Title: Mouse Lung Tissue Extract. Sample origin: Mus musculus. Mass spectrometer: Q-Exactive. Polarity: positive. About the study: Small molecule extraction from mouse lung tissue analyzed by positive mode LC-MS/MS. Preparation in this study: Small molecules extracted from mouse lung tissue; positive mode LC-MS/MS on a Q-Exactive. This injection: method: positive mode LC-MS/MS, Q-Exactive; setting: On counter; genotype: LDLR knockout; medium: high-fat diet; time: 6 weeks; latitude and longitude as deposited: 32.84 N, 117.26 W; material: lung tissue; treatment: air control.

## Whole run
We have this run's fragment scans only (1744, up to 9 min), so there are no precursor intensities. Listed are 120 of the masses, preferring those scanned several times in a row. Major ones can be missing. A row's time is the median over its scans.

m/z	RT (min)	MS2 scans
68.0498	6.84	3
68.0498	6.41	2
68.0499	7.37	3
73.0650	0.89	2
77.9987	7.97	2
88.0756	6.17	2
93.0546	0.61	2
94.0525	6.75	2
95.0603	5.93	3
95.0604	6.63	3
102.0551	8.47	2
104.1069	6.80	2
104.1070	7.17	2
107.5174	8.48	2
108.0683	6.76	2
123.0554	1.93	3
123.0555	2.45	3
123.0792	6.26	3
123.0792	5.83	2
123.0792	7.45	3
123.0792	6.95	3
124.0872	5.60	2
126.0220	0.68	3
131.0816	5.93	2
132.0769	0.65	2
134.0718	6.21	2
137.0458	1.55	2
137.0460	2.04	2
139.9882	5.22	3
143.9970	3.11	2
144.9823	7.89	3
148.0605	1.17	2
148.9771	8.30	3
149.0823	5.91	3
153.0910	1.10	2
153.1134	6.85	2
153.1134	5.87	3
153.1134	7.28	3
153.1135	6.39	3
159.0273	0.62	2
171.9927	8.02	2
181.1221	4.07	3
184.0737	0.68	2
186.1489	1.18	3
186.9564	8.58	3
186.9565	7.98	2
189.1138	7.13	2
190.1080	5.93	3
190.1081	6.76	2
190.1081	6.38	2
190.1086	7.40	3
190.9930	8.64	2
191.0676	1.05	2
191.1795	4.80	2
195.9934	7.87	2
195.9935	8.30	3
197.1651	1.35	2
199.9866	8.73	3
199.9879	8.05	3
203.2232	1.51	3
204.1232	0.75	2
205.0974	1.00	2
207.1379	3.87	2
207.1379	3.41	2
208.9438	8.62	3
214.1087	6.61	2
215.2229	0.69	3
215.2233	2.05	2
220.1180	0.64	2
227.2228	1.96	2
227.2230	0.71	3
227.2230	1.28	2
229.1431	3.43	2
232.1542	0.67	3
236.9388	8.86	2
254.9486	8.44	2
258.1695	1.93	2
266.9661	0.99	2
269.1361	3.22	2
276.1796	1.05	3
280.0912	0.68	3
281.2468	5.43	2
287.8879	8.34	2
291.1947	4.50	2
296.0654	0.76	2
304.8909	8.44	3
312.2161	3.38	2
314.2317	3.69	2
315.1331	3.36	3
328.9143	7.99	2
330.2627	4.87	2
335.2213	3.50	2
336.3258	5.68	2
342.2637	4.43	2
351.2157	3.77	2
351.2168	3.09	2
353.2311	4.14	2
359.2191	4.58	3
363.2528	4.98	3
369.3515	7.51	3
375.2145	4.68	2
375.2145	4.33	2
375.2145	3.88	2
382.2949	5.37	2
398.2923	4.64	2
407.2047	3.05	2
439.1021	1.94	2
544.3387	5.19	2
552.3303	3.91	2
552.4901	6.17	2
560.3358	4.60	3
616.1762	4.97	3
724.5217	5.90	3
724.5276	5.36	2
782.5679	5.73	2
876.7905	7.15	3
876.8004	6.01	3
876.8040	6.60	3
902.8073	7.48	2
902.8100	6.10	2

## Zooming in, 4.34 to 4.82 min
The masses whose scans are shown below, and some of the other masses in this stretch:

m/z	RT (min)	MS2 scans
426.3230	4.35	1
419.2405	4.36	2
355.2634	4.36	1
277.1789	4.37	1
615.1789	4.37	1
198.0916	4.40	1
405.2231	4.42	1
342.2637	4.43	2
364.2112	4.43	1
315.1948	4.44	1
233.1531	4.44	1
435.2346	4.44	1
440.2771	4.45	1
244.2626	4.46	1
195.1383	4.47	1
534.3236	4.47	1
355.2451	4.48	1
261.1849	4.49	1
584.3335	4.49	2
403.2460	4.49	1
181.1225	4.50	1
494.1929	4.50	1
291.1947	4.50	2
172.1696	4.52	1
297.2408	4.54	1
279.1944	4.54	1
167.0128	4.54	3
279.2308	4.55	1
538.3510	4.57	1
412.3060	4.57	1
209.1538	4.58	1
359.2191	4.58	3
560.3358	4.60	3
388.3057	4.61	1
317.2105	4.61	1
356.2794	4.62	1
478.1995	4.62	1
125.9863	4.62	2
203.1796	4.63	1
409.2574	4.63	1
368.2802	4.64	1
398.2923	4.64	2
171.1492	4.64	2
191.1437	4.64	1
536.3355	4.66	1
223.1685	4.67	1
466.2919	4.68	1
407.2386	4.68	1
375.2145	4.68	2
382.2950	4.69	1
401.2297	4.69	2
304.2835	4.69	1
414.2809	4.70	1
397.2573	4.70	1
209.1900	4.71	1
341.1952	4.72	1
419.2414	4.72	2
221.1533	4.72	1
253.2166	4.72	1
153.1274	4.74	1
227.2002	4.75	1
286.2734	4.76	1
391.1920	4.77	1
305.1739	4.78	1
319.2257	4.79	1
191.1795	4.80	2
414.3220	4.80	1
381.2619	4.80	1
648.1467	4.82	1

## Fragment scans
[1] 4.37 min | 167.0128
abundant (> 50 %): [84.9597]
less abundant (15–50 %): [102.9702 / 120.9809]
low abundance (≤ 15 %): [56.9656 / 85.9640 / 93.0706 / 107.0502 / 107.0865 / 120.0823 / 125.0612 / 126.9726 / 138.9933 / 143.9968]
Likely inorganic or metal-containing ion.

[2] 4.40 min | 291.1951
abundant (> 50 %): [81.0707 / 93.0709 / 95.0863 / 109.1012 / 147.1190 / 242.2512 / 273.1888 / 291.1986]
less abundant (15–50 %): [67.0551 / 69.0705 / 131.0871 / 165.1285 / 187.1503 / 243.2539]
The ion is C18H27O3+.
Annotated peaks: 291.1986 precursor | 165.1285 C11H17O+ | 109.1012 C8H13+ | 95.0863 C7H11+ | 93.0709 C7H9+ | 81.0707 C6H9+ | 69.0705 C5H9+ | 67.0551 C5H7+

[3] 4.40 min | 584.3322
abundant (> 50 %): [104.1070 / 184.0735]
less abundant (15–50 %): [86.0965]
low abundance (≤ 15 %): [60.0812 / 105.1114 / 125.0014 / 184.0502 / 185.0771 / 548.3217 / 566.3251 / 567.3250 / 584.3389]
A weak lead: LPC 22:6;O, C30H50NO8P, [M+H]+.
Annotated peaks: 584.3389 precursor | 566.3251 C30H49NO7P+ (H2O lost) | 184.0735 C5H15NO4P+ | 104.1070 C5H14NO+ | 86.0965 C5H12N+ | 60.0812 C3H10N+

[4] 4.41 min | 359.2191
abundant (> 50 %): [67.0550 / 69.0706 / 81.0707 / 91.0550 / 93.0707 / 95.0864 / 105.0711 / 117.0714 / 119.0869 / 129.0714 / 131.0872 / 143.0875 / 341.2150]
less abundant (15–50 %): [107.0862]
Fragments with one fitting formula: 107.0862 C8H11+, 105.0711 C8H9+, 95.0864 C7H11+, 93.0707 C7H9+, 91.0550 C7H7+, 81.0707 C6H9+, 69.0706 C5H9+, 67.0550 C5H7+. Often a marker: 91.0550 (benzyl or tropylium); isomers are possible.

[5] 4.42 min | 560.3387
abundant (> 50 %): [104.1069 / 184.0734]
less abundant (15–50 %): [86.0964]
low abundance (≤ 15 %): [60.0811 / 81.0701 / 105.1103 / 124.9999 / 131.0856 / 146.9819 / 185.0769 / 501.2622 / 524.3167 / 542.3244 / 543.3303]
Likely formula C28H50NO8P ([M+H]+, ion C28H51NO8P+). Likely class: Glycerophospholipids.
Annotated peaks: 542.3244 C28H49NO7P+ (H2O lost) | 184.0734 C5H15NO4P+ | 124.9999 C2H6O4P+ | 104.1069 C5H14NO+ | 86.0964 C5H12N+ | 60.0811 C3H10N+

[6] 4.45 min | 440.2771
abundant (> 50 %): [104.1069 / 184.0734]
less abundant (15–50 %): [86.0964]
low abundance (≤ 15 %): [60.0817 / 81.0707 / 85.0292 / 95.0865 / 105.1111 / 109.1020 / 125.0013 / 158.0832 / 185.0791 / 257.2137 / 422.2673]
Level 3: LPC 12:0 | C20H42NO7P | [M+H]+.
Annotated peaks: 422.2673 C20H41NO6P+ (H2O lost) | 184.0734 C5H15NO4P+ | 104.1069 C5H14NO+ | 95.0865 C7H11+ | 86.0964 C5H12N+ | 85.0292 C4H5O2+ | 81.0707 C6H9+ | 60.0817 C3H10N+

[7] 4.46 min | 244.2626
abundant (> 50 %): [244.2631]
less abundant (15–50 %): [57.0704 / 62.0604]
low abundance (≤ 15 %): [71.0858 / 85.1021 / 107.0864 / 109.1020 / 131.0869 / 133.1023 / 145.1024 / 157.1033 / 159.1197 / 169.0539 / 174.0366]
Likely formula C15H33NO ([M+H]+, ion C15H34NO+).
Candidates for C15H33NO [M+H]+, with the chance of each: 2-(tridecan-2-ylamino)ethanol, CCCCCCCCCCCC(C)NCCO 0.15 | other 0.85
Annotated peaks: 244.2631 precursor | 109.1020 C8H13+ | 85.1021 C6H13+ | 71.0858 C5H11+ | 62.0604 C2H8NO+ | 57.0704 C4H9+

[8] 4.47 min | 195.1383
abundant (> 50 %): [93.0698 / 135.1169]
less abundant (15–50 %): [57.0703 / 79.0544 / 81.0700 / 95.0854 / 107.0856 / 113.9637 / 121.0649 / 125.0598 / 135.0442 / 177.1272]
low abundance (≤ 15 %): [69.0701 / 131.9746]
The ion is C12H19O2+.
Annotated peaks: 177.1272 C12H17O+ (H2O lost) | 135.1169 C10H15+ (C2H4O2 lost) | 125.0598 C7H9O2+ (C5H10 lost) | 121.0649 C8H9O+ (C4H10O lost) | 107.0856 C8H11+ (C4H8O2 lost) | 95.0854 C7H11+ | 93.0698 C7H9+ | 81.0700 C6H9+ | 79.0544 C6H7+ | 69.0701 C5H9+ | 57.0703 C4H9+

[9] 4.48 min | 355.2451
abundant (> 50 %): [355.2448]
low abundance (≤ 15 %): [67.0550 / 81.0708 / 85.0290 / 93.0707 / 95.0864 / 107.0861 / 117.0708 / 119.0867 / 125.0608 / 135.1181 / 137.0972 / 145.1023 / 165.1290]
Fragments with one fitting formula: 145.1023 C11H13+, 137.0972 C9H13O+, 135.1181 C10H15+, 125.0608 C7H9O2+, 119.0867 C9H11+, 117.0708 C9H9+, 107.0861 C8H11+, 95.0864 C7H11+, 93.0707 C7H9+, 85.0290 C4H5O2+, 81.0708 C6H9+, 67.0550 C5H7+. Ranked ion formulas (unconfirmed): C20H35O5+, score 0.20.

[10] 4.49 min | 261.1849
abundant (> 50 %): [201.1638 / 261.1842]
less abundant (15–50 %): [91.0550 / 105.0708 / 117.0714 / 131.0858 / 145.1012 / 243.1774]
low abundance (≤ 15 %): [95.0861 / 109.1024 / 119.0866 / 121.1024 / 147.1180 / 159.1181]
The ion is C17H25O2+.
Annotated peaks: 261.1842 precursor | 201.1638 C15H21+ (C2H4O2 lost) | 159.1181 C12H15+ | 147.1180 C11H15+ | 145.1012 C11H13+ | 131.0858 C10H11+ | 121.1024 C9H13+ | 119.0866 C9H11+ | 109.1024 C8H13+ | 105.0708 C8H9+ | 95.0861 C7H11+ | 91.0550 C7H7+

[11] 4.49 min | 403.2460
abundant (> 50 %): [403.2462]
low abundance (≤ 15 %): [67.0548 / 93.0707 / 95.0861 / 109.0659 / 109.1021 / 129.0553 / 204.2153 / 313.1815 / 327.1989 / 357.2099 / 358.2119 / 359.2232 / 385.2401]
Ion formula probably C22H36NaO5+. Another ion of the same compound would help confirm this.

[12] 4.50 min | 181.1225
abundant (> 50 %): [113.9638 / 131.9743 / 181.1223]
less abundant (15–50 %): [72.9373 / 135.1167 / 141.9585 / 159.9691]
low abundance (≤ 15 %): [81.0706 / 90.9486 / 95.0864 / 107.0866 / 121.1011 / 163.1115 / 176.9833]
The ion is C11H17O2+. Some main peaks are unassigned, so the spectrum may be mixed.

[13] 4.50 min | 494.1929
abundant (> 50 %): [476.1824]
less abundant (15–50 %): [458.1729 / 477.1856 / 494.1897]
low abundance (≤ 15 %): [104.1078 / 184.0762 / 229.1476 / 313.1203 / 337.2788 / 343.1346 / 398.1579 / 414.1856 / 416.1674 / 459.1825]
Precursor loses H2O to 476.1824, 2 H2O to 458.1729.

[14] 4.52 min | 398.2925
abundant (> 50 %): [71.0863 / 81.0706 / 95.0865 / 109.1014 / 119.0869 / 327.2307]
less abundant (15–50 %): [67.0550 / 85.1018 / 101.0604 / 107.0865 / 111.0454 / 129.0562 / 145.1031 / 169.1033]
Ion formula probably C22H40NO5+.
Annotated peaks: 327.2307 C22H31O2+ | 109.1014 C8H13+ | 107.0865 C8H11+ | 101.0604 C5H9O2+ | 95.0865 C7H11+ | 85.1018 C6H13+ | 81.0706 C6H9+ | 71.0863 C5H11+ | 67.0550 C5H7+

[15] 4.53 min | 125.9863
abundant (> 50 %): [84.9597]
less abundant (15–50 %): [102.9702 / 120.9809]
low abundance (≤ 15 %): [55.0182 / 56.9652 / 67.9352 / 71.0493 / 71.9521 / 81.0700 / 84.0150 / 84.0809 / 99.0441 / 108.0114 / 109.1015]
Likely calcium adduct ion: CaC3H4NO2+.

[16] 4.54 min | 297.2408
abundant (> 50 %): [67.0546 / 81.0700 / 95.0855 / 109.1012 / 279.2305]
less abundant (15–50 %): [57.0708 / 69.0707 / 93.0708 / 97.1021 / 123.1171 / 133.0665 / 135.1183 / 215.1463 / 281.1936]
A weak lead: FA 18:1;O2, C18H34O4, [M+H-H2O]+.
Annotated peaks: 279.2305 C18H31O2+ (H2O lost) | 123.1171 C9H15+ | 109.1012 C8H13+ | 97.1021 C7H13+ | 95.0855 C7H11+ | 93.0708 C7H9+ | 81.0700 C6H9+ | 69.0707 C5H9+ | 67.0546 C5H7+ | 57.0708 C4H9+

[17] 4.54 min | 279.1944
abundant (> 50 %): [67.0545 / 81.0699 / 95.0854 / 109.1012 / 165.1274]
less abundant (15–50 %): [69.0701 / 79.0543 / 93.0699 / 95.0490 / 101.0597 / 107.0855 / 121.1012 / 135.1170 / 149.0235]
The ion is C17H27O3+.
Annotated peaks: 165.1274 C11H17O+ | 135.1170 C10H15+ | 121.1012 C9H13+ | 109.1012 C8H13+ | 107.0855 C8H11+ | 101.0597 C5H9O2+ | 95.0854 C7H11+ | 95.0490 C6H7O+ | 93.0699 C7H9+ | 81.0699 C6H9+ | 79.0543 C6H7+ | 69.0701 C5H9+ | 67.0545 C5H7+

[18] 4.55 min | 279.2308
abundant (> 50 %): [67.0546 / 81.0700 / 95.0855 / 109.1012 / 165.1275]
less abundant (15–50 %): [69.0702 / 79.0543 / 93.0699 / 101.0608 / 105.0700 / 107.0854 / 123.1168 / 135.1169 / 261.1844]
Appears at about the same time as scan 16, and together they fit one molecule, C18H34O4, as [M+H-H2O]+ there and [M+H-2H2O]+ here. That would make the ion C18H31O2+.
Annotated peaks: 165.1275 C11H17O+ | 135.1169 C10H15+ | 123.1168 C9H15+ | 109.1012 C8H13+ | 107.0854 C8H11+ | 105.0700 C8H9+ | 101.0608 C5H9O2+ | 95.0855 C7H11+ | 93.0699 C7H9+ | 81.0700 C6H9+ | 79.0543 C6H7+ | 69.0702 C5H9+ | 67.0546 C5H7+

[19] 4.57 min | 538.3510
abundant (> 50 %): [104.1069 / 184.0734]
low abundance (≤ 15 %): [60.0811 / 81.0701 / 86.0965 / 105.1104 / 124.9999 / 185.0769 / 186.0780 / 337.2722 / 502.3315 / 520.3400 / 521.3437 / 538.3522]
[M+H]+ of LPC 18:1;O, C26H52NO8P.
Annotated peaks: 538.3522 precursor | 520.3400 C26H51NO7P+ (H2O lost) | 184.0734 C5H15NO4P+ | 124.9999 C2H6O4P+ | 104.1069 C5H14NO+ | 86.0965 C5H12N+

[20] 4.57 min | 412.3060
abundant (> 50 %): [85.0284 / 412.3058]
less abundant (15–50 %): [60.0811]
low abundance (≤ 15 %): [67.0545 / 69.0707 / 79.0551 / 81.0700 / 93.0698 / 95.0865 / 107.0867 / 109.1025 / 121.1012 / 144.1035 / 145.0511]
Level 3: CAR 16:2;O | C23H41NO5 | [M+H]+.
Annotated peaks: 412.3058 precursor | 121.1012 C9H13+ | 109.1025 C8H13+ | 107.0867 C8H11+ | 95.0865 C7H11+ | 93.0698 C7H9+ | 85.0284 C4H5O2+ | 81.0700 C6H9+ | 79.0551 C6H7+ | 69.0707 C5H9+ | 67.0545 C5H7+ | 60.0811 C3H10N+

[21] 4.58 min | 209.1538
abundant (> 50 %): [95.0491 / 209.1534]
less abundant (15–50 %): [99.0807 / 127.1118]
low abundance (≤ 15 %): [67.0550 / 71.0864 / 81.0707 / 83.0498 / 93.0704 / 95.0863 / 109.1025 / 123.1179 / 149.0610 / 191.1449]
The ion is C13H21O2+.
Annotated peaks: 209.1534 precursor | 127.1118 C8H15O+ (C5H6O lost) | 123.1179 C9H15+ (C4H6O2 lost) | 99.0807 C6H11O+ | 95.0863 C7H11+ | 95.0491 C6H7O+ | 93.0704 C7H9+ | 83.0498 C5H7O+ | 81.0707 C6H9+ | 71.0864 C5H11+ | 67.0550 C5H7+

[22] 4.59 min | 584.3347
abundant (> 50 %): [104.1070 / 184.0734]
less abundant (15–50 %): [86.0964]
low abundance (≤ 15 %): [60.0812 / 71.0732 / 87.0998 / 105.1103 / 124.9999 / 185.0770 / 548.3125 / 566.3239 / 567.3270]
A weak lead: LPC 22:6;O, C30H50NO8P, [M+H]+.
Annotated peaks: 566.3239 C30H49NO7P+ (H2O lost) | 184.0734 C5H15NO4P+ | 124.9999 C2H6O4P+ | 104.1070 C5H14NO+ | 86.0964 C5H12N+ | 60.0812 C3H10N+

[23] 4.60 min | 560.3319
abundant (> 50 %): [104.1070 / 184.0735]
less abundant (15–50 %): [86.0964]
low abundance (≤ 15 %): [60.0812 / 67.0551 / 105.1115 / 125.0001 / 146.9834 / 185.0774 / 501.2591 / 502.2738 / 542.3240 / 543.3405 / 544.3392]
Comes out with scan 19, and together they fit one molecule, C26H52NO8P, as [M+H]+ there and [M+Na]+ here. From this scan alone: Likely formula C28H50NO8P ([M+H]+, ion C28H51NO8P+). Likely class: Glycerophospholipids.
Annotated peaks: 542.3240 C28H49NO7P+ (H2O lost) | 501.2591 C25H42O8P+ (C3H9N lost) | 184.0735 C5H15NO4P+ | 125.0001 C2H6O4P+ | 104.1070 C5H14NO+ | 86.0964 C5H12N+ | 60.0812 C3H10N+

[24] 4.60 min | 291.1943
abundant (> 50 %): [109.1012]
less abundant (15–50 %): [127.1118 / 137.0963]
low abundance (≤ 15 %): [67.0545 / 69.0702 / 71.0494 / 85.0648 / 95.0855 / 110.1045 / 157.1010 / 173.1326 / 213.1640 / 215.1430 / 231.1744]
The ion is C18H27O3+.
Annotated peaks: 157.1010 C12H13+ | 137.0963 C9H13O+ | 127.1118 C8H15O+ | 109.1012 C8H13+ | 95.0855 C7H11+ | 71.0494 C4H7O+ | 67.0545 C5H7+

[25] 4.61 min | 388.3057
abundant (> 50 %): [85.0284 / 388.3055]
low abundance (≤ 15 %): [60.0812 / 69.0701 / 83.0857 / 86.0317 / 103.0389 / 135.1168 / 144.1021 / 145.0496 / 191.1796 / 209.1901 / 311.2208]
Fragments are those of a acylcarnitine. Mass fits CAR 14:0;O, C21H41NO5, as [M+H]+.
Annotated peaks: 388.3055 precursor | 145.0496 C6H9O4+ | 85.0284 C4H5O2+ | 60.0812 C3H10N+

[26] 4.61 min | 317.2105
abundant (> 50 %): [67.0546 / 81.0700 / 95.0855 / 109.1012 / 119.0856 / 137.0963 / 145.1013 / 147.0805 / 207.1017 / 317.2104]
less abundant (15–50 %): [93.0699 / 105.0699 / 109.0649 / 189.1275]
The ion is C20H29O3+.
Annotated peaks: 317.2104 precursor | 207.1017 C12H15O3+ | 189.1275 C13H17O+ | 147.0805 C10H11O+ | 145.1013 C11H13+ | 137.0963 C9H13O+ | 119.0856 C9H11+ | 109.1012 C8H13+ | 109.0649 C7H9O+ | 105.0699 C8H9+ | 95.0855 C7H11+ | 93.0699 C7H9+ | 81.0700 C6H9+ | 67.0546 C5H7+

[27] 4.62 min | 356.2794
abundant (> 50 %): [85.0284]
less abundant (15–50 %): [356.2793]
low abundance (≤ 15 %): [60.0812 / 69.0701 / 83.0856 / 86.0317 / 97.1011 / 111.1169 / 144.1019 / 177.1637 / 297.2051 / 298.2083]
[M+H]+ of CAR 13:1, C20H37NO4 (rule-based lipid annotation).
Annotated peaks: 356.2793 precursor | 297.2051 C17H29O4+ (C3H9N lost) | 85.0284 C4H5O2+ | 60.0812 C3H10N+

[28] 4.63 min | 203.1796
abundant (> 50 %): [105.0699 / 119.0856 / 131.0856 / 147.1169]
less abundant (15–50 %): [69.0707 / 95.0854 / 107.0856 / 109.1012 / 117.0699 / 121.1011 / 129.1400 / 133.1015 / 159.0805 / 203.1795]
The ion is C15H23+.
Annotated peaks: 203.1795 precursor | 147.1169 C11H15+ (C4H8 lost) | 133.1015 C10H13+ (C5H10 lost) | 131.0856 C10H11+ (C5H12 lost) | 121.1011 C9H13+ (C6H10 lost) | 119.0856 C9H11+ (C6H12 lost) | 117.0699 C9H9+ (C6H14 lost) | 109.1012 C8H13+ (C7H10 lost) | 107.0856 C8H11+ (C7H12 lost) | 105.0699 C8H9+ (C7H14 lost) | 95.0854 C7H11+ | 69.0707 C5H9+

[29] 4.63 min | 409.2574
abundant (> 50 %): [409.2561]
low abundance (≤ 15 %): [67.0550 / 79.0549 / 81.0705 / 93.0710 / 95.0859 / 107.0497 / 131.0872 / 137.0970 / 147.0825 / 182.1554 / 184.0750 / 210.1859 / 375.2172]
Fragments with one fitting formula: 137.0970 C9H13O+, 95.0859 C7H11+, 93.0710 C7H9+, 81.0705 C6H9+, 79.0549 C6H7+, 67.0550 C5H7+.

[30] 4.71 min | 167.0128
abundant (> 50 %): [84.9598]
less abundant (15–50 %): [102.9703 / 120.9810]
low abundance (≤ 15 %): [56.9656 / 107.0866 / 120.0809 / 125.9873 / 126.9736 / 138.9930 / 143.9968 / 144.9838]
Likely inorganic or metal-containing ion.

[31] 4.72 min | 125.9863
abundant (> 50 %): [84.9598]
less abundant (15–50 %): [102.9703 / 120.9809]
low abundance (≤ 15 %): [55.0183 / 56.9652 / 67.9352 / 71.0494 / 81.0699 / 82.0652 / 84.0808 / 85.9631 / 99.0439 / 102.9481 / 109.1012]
Likely calcium adduct ion: CaC3H4NO2+.

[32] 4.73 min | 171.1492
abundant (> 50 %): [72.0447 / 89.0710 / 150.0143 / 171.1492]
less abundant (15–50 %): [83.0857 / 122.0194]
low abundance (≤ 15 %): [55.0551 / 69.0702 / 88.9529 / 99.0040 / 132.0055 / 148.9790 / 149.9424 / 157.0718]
Tentatively 3-Cyclohexyl-1,1-dimethylurea, CN(C)C(=O)NC1CCCCC1 (C9H18N2O, [M+H]+).
Candidates for C9H18N2O [M+H]+, with the chance of each: 3-Cyclohexyl-1,1-dimethylurea, CN(C)C(=O)NC1CCCCC1 0.62 | other 0.38
Annotated peaks: 171.1492 precursor | 89.0710 C3H9N2O+ (C6H10 lost) | 83.0857 C6H11+ (C3H8N2O lost) | 72.0447 C3H6NO+ (C6H13N lost) | 69.0702 C5H9+ | 55.0551 C4H7+

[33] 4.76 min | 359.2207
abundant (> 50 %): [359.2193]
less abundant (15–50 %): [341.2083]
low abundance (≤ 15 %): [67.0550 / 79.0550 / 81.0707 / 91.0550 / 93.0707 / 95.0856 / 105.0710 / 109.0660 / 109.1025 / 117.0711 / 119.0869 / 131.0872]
Ion formula probably C22H31O4+.
Candidates for C22H30O4 [M+H]+, with the chance of each: Canrenoic acid, CC12CCC(=O)C=C1C=CC1C2CCC2(C)C1CCC2(O)CCC(=O)O 0.28 | other 0.72
Annotated peaks: 359.2193 precursor | 117.0711 C9H9+ | 109.0660 C7H9O+ | 105.0710 C8H9+ | 95.0856 C7H11+ | 93.0707 C7H9+ | 91.0550 C7H7+ | 81.0707 C6H9+ | 79.0550 C6H7+ | 67.0550 C5H7+

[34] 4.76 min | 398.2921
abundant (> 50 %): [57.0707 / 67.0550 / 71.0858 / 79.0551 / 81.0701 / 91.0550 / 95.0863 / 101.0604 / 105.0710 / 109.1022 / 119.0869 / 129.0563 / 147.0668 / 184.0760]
Fragments with one fitting formula: 109.1022 C8H13+, 105.0710 C8H9+, 101.0604 C5H9O2+, 95.0863 C7H11+, 91.0550 C7H7+, 81.0701 C6H9+, 79.0551 C6H7+, 71.0858 C5H11+, 67.0550 C5H7+, 57.0707 C4H9+. Often a marker: 91.0550 (benzyl or tropylium); isomers are possible. Ranked ion formulas (unconfirmed): C22H40NO5+, score 0.27.

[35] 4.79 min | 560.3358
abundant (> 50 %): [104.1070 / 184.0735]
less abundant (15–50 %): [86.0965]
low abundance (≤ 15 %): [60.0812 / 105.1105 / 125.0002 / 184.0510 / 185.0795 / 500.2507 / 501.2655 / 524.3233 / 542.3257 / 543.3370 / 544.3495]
This mass peaks at the same time as that of scan 19, and together they fit one molecule, C26H52NO8P, as [M+H]+ there and [M+Na]+ here. Going by this scan only: Ion formula probably C28H51NO8P+. Another ion of the same compound would help confirm this.
Annotated peaks: 542.3257 C28H49NO7P+ (H2O lost) | 184.0735 C5H15NO4P+ | 125.0002 C2H6O4P+ | 104.1070 C5H14NO+ | 86.0965 C5H12N+ | 60.0812 C3H10N+

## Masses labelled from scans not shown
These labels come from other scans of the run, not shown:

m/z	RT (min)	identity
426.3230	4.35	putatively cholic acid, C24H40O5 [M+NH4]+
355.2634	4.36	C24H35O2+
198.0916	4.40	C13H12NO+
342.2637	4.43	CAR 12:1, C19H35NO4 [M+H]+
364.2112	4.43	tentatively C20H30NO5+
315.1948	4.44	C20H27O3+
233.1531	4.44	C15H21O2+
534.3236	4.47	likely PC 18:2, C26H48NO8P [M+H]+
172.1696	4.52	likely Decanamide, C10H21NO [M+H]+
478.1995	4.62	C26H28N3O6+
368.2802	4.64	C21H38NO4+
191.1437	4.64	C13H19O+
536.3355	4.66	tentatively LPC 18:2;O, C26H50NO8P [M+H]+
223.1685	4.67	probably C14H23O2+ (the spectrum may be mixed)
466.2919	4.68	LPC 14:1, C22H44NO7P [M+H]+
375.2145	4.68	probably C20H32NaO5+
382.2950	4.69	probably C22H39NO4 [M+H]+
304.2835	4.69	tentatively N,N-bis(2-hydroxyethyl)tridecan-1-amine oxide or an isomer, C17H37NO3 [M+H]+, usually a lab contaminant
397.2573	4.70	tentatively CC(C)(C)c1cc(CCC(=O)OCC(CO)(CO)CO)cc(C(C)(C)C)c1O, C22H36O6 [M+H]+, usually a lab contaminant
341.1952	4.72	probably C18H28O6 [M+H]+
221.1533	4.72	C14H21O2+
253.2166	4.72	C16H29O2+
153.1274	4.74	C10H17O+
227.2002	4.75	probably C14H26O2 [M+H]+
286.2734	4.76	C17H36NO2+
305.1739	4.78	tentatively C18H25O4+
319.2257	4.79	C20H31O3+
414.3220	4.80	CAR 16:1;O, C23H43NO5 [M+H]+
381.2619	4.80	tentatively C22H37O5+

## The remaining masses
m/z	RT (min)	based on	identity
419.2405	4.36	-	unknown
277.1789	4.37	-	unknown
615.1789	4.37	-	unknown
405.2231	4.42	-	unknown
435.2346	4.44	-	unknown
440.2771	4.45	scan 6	LPC 12:0, C20H42NO7P [M+H]+
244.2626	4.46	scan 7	probably C15H33NO [M+H]+
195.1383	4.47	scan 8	C12H19O2+
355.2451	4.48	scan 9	unknown
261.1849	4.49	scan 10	C17H25O2+
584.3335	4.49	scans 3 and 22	tentatively LPC 22:6;O, C30H50NO8P [M+H]+
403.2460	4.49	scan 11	tentatively C22H36NaO5+
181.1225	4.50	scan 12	probably C11H17O2+ (the spectrum may be mixed)
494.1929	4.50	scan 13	unknown
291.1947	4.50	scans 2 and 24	C18H27O3+
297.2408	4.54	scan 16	tentatively FA 18:1;O2, C18H34O4 [M+H-H2O]+
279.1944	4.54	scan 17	C17H27O3+
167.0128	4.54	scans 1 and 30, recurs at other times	probably an inorganic or metal-containing ion (perhaps background, or a peak's tail)
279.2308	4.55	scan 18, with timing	probably [M+H-2H2O]+ of the molecule that gives 297.2408 (tentatively FA 18:1;O2)
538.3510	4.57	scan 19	LPC 18:1;O, C26H52NO8P [M+H]+
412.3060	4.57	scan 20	CAR 16:2;O, C23H41NO5 [M+H]+
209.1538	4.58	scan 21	C13H21O2+
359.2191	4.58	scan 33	tentatively C22H31O4+
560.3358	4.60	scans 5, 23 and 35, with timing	probably C28H50NO8P [M+H]+, though it may just be [M+Na]+ of the molecule that gives 538.3510 (LPC 18:1;O)
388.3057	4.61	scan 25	CAR 14:0;O, C21H41NO5 [M+H]+
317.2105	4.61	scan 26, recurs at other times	C20H29O3+ (perhaps background, or a peak's tail)
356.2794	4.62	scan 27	CAR 13:1, C20H37NO4 [M+H]+
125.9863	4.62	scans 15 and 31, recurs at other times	probably a calcium adduct ion (perhaps background, or a peak's tail)
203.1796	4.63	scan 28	C15H23+
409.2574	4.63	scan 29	unknown
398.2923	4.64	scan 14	tentatively C22H40NO5+
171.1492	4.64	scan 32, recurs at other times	tentatively 3-Cyclohexyl-1,1-dimethylurea, C9H18N2O [M+H]+ (perhaps background, or a peak's tail)
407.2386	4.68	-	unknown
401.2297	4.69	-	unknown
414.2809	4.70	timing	probably [M+NH4]+ of the molecule that gives 397.2573 (C22H36O6), usually a lab contaminant
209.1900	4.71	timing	probably [M+H-H2O]+ of the molecule that gives 227.2002 (C14H26O2)
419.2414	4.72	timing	probably [M+Na]+ of the molecule that gives 397.2573 (C22H36O6), usually a lab contaminant
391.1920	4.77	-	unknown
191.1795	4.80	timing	probably [M+H-2H2O]+ of the molecule that gives 227.2002 (C14H26O2)
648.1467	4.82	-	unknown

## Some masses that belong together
- At 4.54 min, 2 masses probably come from one molecule, tentatively FA 18:1;O2 (C18H34O4): 297.2408 [M+H-H2O]+ and 279.2308 [M+H-2H2O]+.
- At 4.70 min, 3 masses probably come from one molecule, tentatively CC(C)(C)c1cc(CCC(=O)OCC(CO)(CO)CO)cc(C(C)(C)C)c1O (C22H36O6), usually a lab contaminant: 397.2573 [M+H]+, 419.2414 [M+Na]+ and 414.2809 [M+NH4]+.
- At 4.75 min, 3 masses probably come from one molecule, C14H26O2: 227.2002 [M+H]+, 209.1900 [M+H-H2O]+ and 191.1795 [M+H-2H2O]+.